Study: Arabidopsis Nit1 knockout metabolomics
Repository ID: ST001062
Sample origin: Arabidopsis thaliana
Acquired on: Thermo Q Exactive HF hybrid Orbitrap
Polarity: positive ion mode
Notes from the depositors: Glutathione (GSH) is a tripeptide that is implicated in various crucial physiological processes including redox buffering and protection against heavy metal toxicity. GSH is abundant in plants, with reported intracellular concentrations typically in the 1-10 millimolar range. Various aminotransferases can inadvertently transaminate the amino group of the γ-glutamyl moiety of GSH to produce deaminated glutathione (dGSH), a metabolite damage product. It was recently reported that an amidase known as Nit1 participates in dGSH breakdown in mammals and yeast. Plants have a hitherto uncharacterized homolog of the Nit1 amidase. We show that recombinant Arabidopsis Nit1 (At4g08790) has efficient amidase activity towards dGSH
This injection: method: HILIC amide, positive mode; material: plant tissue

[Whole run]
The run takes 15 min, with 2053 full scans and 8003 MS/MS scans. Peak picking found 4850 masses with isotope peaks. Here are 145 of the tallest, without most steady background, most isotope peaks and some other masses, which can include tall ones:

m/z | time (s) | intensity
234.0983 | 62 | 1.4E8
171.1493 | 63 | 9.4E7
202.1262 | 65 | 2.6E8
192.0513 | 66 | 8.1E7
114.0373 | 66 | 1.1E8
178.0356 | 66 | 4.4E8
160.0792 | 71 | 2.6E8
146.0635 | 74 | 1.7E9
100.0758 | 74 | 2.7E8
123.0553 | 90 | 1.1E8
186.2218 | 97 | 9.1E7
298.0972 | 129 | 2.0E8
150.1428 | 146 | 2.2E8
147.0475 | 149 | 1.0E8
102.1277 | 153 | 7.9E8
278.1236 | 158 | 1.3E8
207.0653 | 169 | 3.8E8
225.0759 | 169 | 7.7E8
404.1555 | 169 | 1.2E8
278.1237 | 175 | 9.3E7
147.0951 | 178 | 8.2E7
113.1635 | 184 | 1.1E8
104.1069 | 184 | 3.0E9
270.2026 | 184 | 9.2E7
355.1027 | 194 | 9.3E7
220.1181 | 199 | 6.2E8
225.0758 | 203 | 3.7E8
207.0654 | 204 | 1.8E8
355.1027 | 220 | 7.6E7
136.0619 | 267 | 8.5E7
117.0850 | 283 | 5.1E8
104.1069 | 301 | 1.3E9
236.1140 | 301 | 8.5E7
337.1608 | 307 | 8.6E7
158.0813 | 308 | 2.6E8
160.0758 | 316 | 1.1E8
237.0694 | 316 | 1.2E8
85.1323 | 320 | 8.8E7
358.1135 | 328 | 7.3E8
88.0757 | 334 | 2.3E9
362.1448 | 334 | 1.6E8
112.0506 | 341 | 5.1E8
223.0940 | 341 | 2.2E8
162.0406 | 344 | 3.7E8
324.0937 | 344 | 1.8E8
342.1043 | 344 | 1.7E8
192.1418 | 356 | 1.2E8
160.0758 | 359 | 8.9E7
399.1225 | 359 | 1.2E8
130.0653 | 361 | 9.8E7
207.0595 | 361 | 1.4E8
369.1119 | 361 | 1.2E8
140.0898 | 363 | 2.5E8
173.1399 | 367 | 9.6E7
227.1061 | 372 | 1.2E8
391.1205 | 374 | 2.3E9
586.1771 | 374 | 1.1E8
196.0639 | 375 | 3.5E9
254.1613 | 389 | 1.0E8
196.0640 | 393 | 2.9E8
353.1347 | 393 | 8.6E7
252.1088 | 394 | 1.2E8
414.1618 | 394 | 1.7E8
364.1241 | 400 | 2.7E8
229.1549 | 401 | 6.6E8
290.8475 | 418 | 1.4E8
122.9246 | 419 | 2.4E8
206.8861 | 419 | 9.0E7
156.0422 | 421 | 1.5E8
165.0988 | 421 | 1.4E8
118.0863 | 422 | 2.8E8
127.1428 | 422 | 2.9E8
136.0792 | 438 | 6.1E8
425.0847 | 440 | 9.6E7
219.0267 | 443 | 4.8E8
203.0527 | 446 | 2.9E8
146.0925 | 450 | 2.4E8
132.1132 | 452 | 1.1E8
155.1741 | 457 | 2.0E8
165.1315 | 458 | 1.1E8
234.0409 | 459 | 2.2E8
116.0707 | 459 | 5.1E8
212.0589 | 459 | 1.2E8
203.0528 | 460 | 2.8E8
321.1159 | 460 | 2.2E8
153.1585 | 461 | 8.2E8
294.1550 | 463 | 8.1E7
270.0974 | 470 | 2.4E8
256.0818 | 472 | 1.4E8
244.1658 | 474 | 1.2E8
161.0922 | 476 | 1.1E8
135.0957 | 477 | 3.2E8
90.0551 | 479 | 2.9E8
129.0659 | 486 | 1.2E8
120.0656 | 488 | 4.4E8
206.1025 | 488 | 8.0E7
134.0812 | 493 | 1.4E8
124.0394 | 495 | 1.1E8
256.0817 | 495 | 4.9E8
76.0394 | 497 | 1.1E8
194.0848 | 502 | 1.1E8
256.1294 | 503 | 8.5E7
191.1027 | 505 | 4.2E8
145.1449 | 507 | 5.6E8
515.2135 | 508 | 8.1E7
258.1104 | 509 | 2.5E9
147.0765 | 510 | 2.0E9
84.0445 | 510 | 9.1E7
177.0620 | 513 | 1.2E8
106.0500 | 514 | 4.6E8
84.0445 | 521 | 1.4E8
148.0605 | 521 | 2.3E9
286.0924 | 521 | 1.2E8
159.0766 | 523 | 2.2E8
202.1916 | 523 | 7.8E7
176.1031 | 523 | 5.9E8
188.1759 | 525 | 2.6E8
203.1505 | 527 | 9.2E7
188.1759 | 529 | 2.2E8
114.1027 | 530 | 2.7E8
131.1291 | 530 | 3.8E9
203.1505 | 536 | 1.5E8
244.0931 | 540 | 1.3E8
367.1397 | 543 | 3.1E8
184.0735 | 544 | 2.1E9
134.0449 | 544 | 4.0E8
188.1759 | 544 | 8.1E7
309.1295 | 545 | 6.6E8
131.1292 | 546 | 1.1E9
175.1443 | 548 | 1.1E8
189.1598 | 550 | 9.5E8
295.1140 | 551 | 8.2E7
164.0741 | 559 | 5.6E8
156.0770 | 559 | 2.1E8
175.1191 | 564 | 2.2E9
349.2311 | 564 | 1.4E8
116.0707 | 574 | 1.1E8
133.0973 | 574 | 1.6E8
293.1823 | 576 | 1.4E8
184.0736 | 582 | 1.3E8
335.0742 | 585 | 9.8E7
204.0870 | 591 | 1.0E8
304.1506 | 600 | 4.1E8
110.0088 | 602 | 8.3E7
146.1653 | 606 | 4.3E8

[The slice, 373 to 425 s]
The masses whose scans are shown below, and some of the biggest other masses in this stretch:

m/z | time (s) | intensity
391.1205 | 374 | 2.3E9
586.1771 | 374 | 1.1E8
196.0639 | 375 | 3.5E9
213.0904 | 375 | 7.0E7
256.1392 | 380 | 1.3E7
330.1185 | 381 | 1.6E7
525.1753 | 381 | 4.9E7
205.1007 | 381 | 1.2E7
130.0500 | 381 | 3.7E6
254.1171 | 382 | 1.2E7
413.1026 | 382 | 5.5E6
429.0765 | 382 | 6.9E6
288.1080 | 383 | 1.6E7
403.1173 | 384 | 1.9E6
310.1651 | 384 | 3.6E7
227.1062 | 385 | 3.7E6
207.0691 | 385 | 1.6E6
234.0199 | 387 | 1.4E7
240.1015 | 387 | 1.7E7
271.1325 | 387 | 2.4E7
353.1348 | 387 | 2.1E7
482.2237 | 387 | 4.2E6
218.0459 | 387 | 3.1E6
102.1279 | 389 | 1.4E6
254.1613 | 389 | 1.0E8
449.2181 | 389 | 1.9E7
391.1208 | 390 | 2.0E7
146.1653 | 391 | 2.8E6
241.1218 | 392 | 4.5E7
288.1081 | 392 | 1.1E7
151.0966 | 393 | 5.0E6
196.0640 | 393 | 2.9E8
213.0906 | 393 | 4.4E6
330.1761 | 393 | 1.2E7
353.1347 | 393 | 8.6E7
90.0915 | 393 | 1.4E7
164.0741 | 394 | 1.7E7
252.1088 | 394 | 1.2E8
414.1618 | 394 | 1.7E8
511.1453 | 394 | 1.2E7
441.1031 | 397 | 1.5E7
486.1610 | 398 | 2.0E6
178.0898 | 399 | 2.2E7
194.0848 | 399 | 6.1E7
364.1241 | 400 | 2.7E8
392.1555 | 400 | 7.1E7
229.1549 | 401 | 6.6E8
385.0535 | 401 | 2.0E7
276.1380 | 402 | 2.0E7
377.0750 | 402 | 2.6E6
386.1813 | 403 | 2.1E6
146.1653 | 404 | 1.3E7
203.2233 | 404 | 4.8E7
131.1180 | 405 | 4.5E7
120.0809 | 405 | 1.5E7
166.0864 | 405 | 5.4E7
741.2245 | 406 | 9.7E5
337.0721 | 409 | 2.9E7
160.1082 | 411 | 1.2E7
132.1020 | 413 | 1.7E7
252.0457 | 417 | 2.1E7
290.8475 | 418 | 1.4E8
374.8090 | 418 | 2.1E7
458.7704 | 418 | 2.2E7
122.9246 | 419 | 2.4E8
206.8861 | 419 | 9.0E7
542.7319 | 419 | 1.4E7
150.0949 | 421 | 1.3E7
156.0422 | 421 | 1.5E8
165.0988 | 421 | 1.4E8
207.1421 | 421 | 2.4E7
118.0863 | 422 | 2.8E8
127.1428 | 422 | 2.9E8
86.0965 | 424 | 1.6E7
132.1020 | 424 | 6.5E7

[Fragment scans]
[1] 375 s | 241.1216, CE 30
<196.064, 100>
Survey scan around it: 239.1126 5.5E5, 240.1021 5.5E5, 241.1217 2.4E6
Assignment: The ion is C8H21N2O4S+. This scan alone may not settle the call.
Peak assignments: 196.064: C6H14NO4S+ (loss of C2H7N)

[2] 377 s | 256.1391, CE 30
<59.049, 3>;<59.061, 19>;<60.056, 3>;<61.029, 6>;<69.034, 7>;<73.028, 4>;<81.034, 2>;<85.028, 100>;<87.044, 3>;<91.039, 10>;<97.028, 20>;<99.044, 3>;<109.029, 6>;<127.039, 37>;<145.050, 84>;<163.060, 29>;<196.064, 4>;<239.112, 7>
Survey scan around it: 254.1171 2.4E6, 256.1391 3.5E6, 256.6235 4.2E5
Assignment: Tentatively 2-Hydroxypropyl beta-D-glucopyranoside, CC(O)COC1OC(CO)C(O)C(O)C1O or a related isomer (C9H18O7, [M+NH4]+). Likely class: Organooxygen compounds.
Peak assignments: 61.029: C2H5O2+ (loss of C7H17NO5); 69.034: C4H5O+; 85.028: C4H5O2+; 91.039: C3H7O3+ (loss of C6H15NO4); 97.028: C5H5O2+; 109.029: C6H5O2+; 127.039: C6H7O3+; 145.050: C6H9O4+; 163.060: C6H11O5+; 239.112: C9H19O7+ (loss of NH3)
Structure candidates for C9H18O7 [M+NH4]+, most likely first: 2-Hydroxypropyl beta-D-glucopyranoside, CC(O)COC1OC(CO)C(O)C(O)C1O: 0.24; not listed: 0.76

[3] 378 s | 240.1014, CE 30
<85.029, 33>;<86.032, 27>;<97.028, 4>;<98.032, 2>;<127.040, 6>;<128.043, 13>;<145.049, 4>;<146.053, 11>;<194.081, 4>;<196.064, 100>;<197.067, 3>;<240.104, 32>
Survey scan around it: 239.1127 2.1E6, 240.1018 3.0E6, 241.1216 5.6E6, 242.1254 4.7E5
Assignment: Low-mass fragments fit 85.029 C4H5O2+. Formula candidates: C7H18N3O4S+, score 0.19.

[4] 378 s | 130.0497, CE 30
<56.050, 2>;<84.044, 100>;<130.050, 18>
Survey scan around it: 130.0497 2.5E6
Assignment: C5H8NO3+; most likely C5H7NO3 as [M+H]+. No structure assigned.
Peak assignments: 84.044: C4H6NO+ (loss of CH2O2); 130.050: precursor
Structure candidates for C5H7NO3 [M+H]+, most likely first: Pyroglutamic acid, O=C1CCC(C(=O)O)N1: 0.11; not listed: 0.89

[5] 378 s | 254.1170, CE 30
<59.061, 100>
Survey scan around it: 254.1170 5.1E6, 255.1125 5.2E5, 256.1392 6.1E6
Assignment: Ion formula probably C8H20N3O4S+. This scan alone may not settle the call.
Peak assignments: 59.061: C2H7N2+ (loss of C6H13NO4S)

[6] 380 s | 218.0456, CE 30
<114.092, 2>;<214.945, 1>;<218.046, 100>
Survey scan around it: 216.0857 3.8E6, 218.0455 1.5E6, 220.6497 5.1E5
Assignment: [M+Na]+ of C6H13NO4S; probably MES, O=S(=O)(O)CCN1CCOCC1 or a near isomer. This scan alone may not settle the call.
Peak assignments: 114.092: C6H12NO+ (loss of HNaO3S); 218.046: precursor
Structure candidates for C6H13NO4S [M+Na]+, most likely first: MES, O=S(=O)(O)CCN1CCOCC1: 0.16; not listed: 0.84

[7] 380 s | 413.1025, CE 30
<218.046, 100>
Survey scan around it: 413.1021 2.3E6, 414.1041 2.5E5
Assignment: [2M+Na]+ of C6H13NO4S; probably MES, O=S(=O)(O)CCN1CCOCC1 or a near isomer. Another ion of the same compound would help confirm this.

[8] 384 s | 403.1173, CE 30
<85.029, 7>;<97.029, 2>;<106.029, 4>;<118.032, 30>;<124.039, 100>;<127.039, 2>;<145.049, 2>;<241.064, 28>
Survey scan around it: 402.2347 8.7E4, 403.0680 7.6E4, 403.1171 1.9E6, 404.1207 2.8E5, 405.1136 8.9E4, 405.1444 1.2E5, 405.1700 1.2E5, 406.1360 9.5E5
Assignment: Ion formula probably C16H23N2O8S+. Another ion of the same compound would help confirm this.
Peak assignments: 85.029: C4H5O2+; 118.032: C4H8NOS+; 124.039: C6H6NO2+; 241.064: C10H13N2O3S+ (loss of C6H10O5)

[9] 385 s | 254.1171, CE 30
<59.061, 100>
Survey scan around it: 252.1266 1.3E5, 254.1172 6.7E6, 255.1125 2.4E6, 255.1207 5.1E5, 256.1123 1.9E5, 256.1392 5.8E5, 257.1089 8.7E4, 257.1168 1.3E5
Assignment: Ion formula probably C8H20N3O4S+. This scan alone may not settle the call.
Peak assignments: 59.061: C2H7N2+ (loss of C6H13NO4S)

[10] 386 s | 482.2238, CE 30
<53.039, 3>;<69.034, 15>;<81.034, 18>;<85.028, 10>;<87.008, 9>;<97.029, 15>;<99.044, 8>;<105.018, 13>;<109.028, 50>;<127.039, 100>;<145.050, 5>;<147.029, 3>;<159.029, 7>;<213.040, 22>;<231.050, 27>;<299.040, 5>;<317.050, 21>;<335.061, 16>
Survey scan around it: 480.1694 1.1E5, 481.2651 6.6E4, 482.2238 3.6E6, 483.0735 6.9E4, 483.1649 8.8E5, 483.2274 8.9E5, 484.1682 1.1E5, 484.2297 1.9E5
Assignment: C20H36NO12+; most likely C20H32O12 as [M+NH4]+. No structure assigned.
Peak assignments: 69.034: C4H5O+; 81.034: C5H5O+; 85.028: C4H5O2+; 87.008: C3H3O3+; 97.029: C5H5O2+; 99.044: C5H7O2+; 105.018: C3H5O4+; 109.028: C6H5O2+; 127.039: C6H7O3+; 145.050: C6H9O4+; 159.029: C6H7O5+; 213.040: C9H9O6+; 231.050: C9H11O7+

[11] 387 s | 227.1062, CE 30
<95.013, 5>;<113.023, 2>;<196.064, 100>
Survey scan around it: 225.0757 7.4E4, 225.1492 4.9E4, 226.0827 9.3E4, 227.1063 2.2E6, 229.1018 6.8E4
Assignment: Tentatively 3[N-Morpholino]propane sulfonic acid, O=S(=O)(O)CCCN1CCOCC1 (C7H15NO4S, [M+NH4]+). Another ion of the same compound would help confirm this.
Peak assignments: 95.013: C5H3O2+; 196.064: C6H14NO4S+ (loss of CH5N)

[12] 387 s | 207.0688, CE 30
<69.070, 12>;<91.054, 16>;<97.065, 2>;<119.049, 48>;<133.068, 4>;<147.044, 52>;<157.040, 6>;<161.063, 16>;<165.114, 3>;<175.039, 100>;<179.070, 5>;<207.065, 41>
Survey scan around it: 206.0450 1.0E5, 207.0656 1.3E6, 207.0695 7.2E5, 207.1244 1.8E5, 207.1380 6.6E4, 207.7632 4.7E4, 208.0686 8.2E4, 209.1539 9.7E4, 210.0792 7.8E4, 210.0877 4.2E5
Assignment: Low-mass fragments fit 91.054 C7H7+, 69.070 C5H9+. The spectrum may be mixed.

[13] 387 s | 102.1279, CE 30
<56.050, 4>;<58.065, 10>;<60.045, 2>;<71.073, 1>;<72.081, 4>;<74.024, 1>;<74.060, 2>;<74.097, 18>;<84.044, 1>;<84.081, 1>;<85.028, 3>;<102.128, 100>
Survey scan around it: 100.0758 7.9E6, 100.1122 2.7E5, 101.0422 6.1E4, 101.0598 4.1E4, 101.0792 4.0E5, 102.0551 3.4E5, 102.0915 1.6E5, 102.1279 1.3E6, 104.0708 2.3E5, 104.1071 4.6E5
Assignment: Tentatively Triethylamine, CCN(CC)CC (C6H15N, [M+H]+).
Peak assignments: 58.065: C3H8N+ (loss of C3H8); 72.081: C4H10N+ (loss of C2H6); 74.097: C4H12N+ (loss of C2H4); 102.128: precursor
Structure candidates for C6H15N [M+H]+, most likely first: Triethylamine, CCN(CC)CC: 0.52; not listed: 0.48

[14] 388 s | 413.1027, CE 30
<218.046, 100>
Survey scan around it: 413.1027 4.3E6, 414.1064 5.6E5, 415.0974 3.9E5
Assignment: Tentatively MES, O=S(=O)(O)CCN1CCOCC1 or a related isomer (C6H13NO4S, [2M+Na]+). Another ion of the same compound would help confirm this.

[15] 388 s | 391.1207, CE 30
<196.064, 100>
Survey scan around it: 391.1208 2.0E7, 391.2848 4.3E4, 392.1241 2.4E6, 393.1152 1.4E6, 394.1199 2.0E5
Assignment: [2M+H]+ of C6H13NO4S, probably MES, O=S(=O)(O)CCN1CCOCC1. Another ion of the same compound would help confirm this.
Peak assignments: 196.064: C6H14NO4S+ (loss of C6H13NO4S)

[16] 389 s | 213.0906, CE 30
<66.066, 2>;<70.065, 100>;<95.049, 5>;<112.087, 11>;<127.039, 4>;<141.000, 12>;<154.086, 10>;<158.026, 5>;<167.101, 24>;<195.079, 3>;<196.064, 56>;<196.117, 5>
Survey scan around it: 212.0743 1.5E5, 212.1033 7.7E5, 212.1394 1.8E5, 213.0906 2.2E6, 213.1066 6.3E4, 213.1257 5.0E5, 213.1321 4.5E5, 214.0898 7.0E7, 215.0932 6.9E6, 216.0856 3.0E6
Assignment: Ion formula probably C6H17N2O4S+. This scan alone may not settle the call.
Peak assignments: 70.065: C4H8N+; 95.049: C6H7O+; 196.064: C6H14NO4S+ (loss of NH3)
Structure candidates, most likely first: MES, O=S(=O)(O)CCN1CCOCC1 as [M+NH4]+: 0.26; NCCC(O)CNCCS(=O)(=O)O as [M+H]+ (in silico): 0.03; NCCCNCC(O)CS(=O)(=O)O as [M+H]+ (in silico): 0.03; not listed: 0.68

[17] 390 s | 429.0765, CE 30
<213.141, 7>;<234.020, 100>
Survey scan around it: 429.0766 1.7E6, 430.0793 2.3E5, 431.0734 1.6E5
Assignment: Elutes with scan 7, and together they fit one molecule, C6H13NO4S, as [2M+Na]+ there and [2M+K]+ here. The ion is then C12H26KN2O8S2+.
Peak assignments: 213.141: C11H21N2S+; 234.020: C6H13KNO4S+ (loss of C6H13NO4S)

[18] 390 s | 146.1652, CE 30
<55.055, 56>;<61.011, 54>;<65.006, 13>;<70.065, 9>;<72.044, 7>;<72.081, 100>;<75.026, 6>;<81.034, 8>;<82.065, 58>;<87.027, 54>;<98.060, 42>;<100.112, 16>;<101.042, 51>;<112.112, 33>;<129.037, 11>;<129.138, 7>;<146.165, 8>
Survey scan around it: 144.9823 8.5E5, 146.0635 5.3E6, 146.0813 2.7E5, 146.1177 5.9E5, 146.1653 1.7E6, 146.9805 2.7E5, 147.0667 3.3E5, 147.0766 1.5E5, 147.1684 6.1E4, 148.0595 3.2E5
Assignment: [M+H]+ of C7H19N3; probably spermidine, NCCCCNCCCN or a near isomer. Some main peaks are unassigned, so the spectrum may be mixed. The spectrum may be mixed.

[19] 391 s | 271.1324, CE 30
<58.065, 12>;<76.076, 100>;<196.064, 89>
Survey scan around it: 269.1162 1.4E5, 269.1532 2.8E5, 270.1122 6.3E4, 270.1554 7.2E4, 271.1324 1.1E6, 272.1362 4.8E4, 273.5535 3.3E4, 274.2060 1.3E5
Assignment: Formula candidates: C9H23N2O5S+, score 0.83. Top candidate: [M+H]+ of C9H22N2O5S. If C9H23N2O5S+: fragment formulas: 196.064 C6H14NO4S+, 76.076 C3H10NO+, 58.065 C3H8N+.

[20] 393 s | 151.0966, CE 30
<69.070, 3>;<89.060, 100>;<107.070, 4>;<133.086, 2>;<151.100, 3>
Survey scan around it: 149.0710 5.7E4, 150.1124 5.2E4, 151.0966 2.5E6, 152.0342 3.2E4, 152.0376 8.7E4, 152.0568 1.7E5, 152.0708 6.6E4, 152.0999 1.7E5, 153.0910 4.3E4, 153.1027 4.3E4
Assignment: The ion is C6H15O4+. Likely class: Organooxygen compounds.
Peak assignments: 89.060: C4H9O2+ (loss of C2H6O2)

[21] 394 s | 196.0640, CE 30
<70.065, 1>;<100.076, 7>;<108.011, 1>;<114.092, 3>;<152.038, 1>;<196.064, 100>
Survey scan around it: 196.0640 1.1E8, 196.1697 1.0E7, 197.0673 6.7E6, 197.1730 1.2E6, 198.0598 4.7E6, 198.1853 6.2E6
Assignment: Level 2: MES | C6H13NO4S | [M+H]+ | O=S(=O)(O)CCN1CCOCC1. Class: Organoheterocyclic compounds / Oxazinanes.
Peak assignments: 70.065: C4H8N+ (loss of C2H6O4S); 100.076: C5H10NO+ methylene-morpholinium; 108.011: C2H6NO2S+ (loss of C4H8O2); 114.092: C6H12NO+ (piece *CCN1CCOCC1); 152.038: C4H10NO3S+ (loss of C2H4O); 196.064: precursor

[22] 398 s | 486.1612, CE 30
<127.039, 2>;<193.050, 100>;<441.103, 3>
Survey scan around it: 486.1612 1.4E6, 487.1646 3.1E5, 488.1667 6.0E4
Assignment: C21H28NO12+; most likely C21H24O12 as [M+NH4]+. No structure assigned.
Peak assignments: 193.050: C10H9O4+

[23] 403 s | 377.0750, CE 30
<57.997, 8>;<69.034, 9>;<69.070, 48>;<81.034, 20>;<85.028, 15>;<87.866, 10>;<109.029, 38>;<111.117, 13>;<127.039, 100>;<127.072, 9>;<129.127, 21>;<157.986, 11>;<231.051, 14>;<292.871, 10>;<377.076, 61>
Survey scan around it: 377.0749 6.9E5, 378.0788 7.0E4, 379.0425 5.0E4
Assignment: C15H18KN2O7+; most likely C15H18N2O7 as [M+K]+. No structure assigned. Another ion of the same compound would help confirm this.
Peak assignments: 69.034: C4H5O+; 69.070: C5H9+; 81.034: C5H5O+; 85.028: C4H5O2+; 109.029: C6H5O2+; 111.117: C8H15+; 127.039: C6H7O3+; 157.986: C3H5KNO4+; 231.051: C9H11O7+ (loss of C6H7KN2); 377.076: precursor

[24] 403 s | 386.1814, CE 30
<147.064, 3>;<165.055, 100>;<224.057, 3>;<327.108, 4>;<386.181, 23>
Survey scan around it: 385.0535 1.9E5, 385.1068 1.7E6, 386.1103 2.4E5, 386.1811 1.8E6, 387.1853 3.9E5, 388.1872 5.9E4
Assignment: C18H28NO8+; most likely C18H28NO8 as [M]+. No structure assigned. Likely class: Benzene and substituted derivatives.
Peak assignments: 165.055: C9H9O3+; 386.181: precursor
Structure candidates for C18H28NO8 [M]+, most likely first: C[N+](C)(C)CCOC(=O)c1ccc(OC2OC(CO)C(O)C(O)C2O)cc1 (in silico): 0.17; C[N+](C)(C)CCOC(=O)c1ccccc1OC1OC(CO)C(O)C(O)C1O (in silico): 0.04; not listed: 0.79

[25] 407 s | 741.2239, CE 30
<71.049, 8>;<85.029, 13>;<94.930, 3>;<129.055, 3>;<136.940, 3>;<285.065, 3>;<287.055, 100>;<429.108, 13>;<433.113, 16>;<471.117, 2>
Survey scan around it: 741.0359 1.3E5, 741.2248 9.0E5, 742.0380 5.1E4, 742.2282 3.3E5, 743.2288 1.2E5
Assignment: C33H41O19+; most likely C33H40O19 as [M+H]+. No structure assigned.
Peak assignments: 71.049: C4H7O+; 85.029: C4H5O2+; 287.055: C15H11O6+; 429.108: C11H25O17+; 433.113: C21H21O10+
Structure candidates for C33H40O19 [M+H]+, most likely first: Kaempferol-3-Glucoside-2''-Rhamnoside-7-Rhamnoside, CC1OC(Oc2cc(O)c3c(=O)c(OC4OC(CO)C(O)C(O)C4OC4OC(C)C(O)C(O)C4O)c(-c4ccc(O)cc4)oc3c2)C(O)C(O)C1O: 0.16; CC1OC(Oc2cc(O)c3c(=O)c(OC4OC(C)C(O)C(O)C4OC4OC(CO)C(O)C(O)C4O)c(-c4ccc(O)cc4)oc3c2)C(O)C(O)C1O: 0.10; CC1OC(Oc2c(-c3ccc(O)cc3)oc3cc(OC4OC(CO)C(O)C(O)C4OC4OC(C)C(O)C(O)C4O)cc(O)c3c2=O)C(O)C(O)C1O: 0.09; CC1OC(Oc2cc(O)c3c(=O)c(OC4OC(C)C(OC5OC(CO)C(O)C(O)C5O)C(O)C4O)c(-c4ccc(O)cc4)oc3c2)C(O)C(O)C1O: 0.08; not listed: 0.57

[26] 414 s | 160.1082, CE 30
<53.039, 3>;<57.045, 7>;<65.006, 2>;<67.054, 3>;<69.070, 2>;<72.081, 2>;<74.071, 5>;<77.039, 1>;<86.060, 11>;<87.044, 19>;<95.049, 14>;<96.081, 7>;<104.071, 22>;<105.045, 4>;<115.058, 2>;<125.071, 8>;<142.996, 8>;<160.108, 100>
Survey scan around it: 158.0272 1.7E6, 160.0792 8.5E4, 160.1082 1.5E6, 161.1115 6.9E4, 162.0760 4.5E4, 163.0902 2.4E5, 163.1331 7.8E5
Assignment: [M+H]+ of C6H13N3O2, probably 4-[(N'-methylcarbamimidoyl)amino]butanoic acid, CN=C(N)NCCCC(=O)O. Likely class: Carboxylic acids and derivatives.
Peak assignments: 53.039: C4H5+ (loss of C2H9N3O2); 57.045: C2H5N2+ (loss of C4H9NO2); 67.054: C5H7+ (loss of CH7N3O2); 69.070: C5H9+ (loss of CH5N3O2); 72.081: C4H10N+ (loss of C2H4N2O2); 86.060: C4H8NO+ (loss of C2H6N2O); 87.044: C4H7O2+ (piece *CCCC(=O)O); 104.071: C4H10NO2+ (piece *NCCCC(=O)O); 125.071: C6H9N2O+ (loss of H2O + NH3); 160.108: precursor
Structure candidates for C6H13N3O2 [M+H]+, most likely first: 4-[(N'-methylcarbamimidoyl)amino]butanoic acid, CN=C(N)NCCCC(=O)O: 0.74; not listed: 0.26

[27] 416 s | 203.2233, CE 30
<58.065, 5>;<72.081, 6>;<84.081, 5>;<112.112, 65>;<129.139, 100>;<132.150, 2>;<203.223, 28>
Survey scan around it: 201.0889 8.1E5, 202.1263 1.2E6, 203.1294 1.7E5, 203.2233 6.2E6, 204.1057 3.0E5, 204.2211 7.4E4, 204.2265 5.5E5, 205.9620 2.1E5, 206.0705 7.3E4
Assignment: C10H27N4+; most likely C10H26N4 as [M+H]+. No structure assigned. Likely class: Organonitrogen compounds.
Peak assignments: 58.065: C3H8N+ (loss of C7H19N3); 72.081: C4H10N+ (loss of C6H17N3); 84.081: C5H10N+; 129.139: C7H17N2+ (loss of C3H10N2); 203.223: precursor

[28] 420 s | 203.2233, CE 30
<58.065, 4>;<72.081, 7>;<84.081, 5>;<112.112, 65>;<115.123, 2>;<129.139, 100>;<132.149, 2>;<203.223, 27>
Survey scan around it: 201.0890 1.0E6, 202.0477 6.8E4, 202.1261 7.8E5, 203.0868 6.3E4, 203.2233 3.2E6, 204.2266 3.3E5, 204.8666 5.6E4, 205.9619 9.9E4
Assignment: C10H27N4+; most likely C10H26N4 as [M+H]+. No structure assigned. Likely class: Organonitrogen compounds.
Peak assignments: 58.065: C3H8N+ (loss of C7H19N3); 72.081: C4H10N+ (loss of C6H17N3); 84.081: C5H10N+; 129.139: C7H17N2+ (loss of C3H10N2); 203.223: precursor

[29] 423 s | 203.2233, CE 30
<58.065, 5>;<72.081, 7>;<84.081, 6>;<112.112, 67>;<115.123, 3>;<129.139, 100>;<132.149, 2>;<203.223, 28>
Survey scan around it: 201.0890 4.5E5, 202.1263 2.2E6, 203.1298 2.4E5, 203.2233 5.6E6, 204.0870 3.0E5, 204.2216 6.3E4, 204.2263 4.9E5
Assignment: C10H27N4+; most likely C10H26N4 as [M+H]+. No structure assigned. Likely class: Organonitrogen compounds.
Peak assignments: 58.065: C3H8N+ (loss of C7H19N3); 72.081: C4H10N+ (loss of C6H17N3); 84.081: C5H10N+; 129.139: C7H17N2+ (loss of C3H10N2); 203.223: precursor

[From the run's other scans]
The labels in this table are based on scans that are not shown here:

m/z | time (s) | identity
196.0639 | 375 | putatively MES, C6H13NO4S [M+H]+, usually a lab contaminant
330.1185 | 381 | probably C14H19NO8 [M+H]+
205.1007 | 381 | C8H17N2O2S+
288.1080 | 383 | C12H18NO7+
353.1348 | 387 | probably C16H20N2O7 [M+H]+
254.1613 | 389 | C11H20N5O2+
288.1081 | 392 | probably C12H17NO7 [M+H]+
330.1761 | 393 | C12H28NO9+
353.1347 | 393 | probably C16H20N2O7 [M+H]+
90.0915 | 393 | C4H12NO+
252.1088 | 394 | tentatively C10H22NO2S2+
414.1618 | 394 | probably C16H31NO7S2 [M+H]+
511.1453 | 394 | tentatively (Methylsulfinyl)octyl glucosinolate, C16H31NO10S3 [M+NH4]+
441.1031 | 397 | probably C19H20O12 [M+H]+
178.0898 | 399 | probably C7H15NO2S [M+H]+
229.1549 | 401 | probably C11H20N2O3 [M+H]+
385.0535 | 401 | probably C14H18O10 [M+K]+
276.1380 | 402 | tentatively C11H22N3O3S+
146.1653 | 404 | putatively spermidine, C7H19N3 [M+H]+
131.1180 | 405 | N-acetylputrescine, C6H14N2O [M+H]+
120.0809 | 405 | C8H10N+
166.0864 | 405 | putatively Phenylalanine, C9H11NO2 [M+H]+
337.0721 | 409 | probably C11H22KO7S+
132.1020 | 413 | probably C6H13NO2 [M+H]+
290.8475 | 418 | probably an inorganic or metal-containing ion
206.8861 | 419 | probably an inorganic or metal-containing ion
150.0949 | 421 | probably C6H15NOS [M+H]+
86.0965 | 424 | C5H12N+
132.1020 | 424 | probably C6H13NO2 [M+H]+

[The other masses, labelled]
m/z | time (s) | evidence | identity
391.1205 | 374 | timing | probably [2M+H]+ of the molecule that gives 196.0639 (putatively MES), usually a lab contaminant
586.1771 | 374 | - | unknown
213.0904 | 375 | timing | probably [M+NH4]+ of the molecule that gives 196.0639 (putatively MES), usually a lab contaminant
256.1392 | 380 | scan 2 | tentatively 2-Hydroxypropyl beta-D-glucopyranoside or an isomer, C9H18O7 [M+NH4]+
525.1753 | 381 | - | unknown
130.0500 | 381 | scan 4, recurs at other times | probably C5H7NO3 [M+H]+ (perhaps background, or a peak's tail)
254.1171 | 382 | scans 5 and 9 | tentatively C8H20N3O4S+
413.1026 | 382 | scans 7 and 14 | likely MES or an isomer, C6H13NO4S [2M+Na]+, usually a lab contaminant
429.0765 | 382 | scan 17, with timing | probably [2M+K]+ of the molecule that gives 413.1026 (likely MES or an isomer), usually a lab contaminant
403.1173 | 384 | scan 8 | tentatively C16H23N2O8S+
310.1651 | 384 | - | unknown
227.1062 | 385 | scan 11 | tentatively 3[N-Morpholino]propane sulfonic acid, C7H15NO4S [M+NH4]+, usually a lab contaminant
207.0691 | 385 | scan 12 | unknown
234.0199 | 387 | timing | probably [M+K]+ of the molecule that gives 218.0459 (likely MES or an isomer), usually a lab contaminant
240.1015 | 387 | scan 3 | unknown
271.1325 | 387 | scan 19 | unknown
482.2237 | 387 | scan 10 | probably C20H32O12 [M+NH4]+
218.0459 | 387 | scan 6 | likely MES or an isomer, C6H13NO4S [M+Na]+, usually a lab contaminant
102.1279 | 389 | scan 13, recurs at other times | tentatively Triethylamine, C6H15N [M+H]+, usually a lab contaminant (perhaps background, or a peak's tail)
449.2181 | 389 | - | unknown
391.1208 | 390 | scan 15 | likely MES, C6H13NO4S [2M+H]+, usually a lab contaminant
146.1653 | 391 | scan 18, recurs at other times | likely spermidine or an isomer, C7H19N3 [M+H]+ (the spectrum may be mixed) (perhaps background, or a peak's tail)
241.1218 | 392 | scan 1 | probably C8H21N2O4S+
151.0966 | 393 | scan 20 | C6H15O4+
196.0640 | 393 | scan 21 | putatively MES, C6H13NO4S [M+H]+, usually a lab contaminant
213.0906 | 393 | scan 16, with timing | probably [M+NH4]+ of the molecule that gives 196.0640 (putatively MES), usually a lab contaminant
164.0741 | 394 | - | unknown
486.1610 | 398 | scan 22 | probably C21H24O12 [M+NH4]+
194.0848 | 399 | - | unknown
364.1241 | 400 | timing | probably [M+NH4]+ of the molecule that gives 385.0535 (C14H18O10)
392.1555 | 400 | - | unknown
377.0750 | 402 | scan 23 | probably C15H18N2O7 [M+K]+
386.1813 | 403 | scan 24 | probably C18H28NO8 [M]+
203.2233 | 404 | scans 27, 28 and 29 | probably C10H26N4 [M+H]+
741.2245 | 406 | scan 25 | probably C33H40O19 [M+H]+
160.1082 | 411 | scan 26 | likely 4-[(N'-methylcarbamimidoyl)amino]butanoic acid, C6H13N3O2 [M+H]+
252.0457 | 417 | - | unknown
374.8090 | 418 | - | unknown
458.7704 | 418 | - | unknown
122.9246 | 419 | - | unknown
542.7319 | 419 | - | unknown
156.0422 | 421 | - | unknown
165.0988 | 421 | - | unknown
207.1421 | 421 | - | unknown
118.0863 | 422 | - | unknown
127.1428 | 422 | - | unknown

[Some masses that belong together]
- At 375 s, 3 masses probably come from one molecule, putatively MES (C6H13NO4S), usually a lab contaminant: 196.0639 [M+H]+, 213.0904 [M+NH4]+ and 391.1205 [2M+H]+.
- At 382 s, 2 masses probably come from one molecule, likely MES or an isomer (C6H13NO4S), usually a lab contaminant: 413.1026 [2M+Na]+ and 429.0765 [2M+K]+.
- At 387 s, 2 masses probably come from one molecule, likely MES or an isomer (C6H13NO4S), usually a lab contaminant: 218.0459 [M+Na]+ and 234.0199 [M+K]+.
- At 393 s, 2 masses probably come from one molecule, putatively MES (C6H13NO4S), usually a lab contaminant: 196.0640 [M+H]+ and 213.0906 [M+NH4]+.
- At 401 s, 2 masses probably come from one molecule, C14H18O10: 385.0535 [M+K]+ and 364.1241 [M+NH4]+.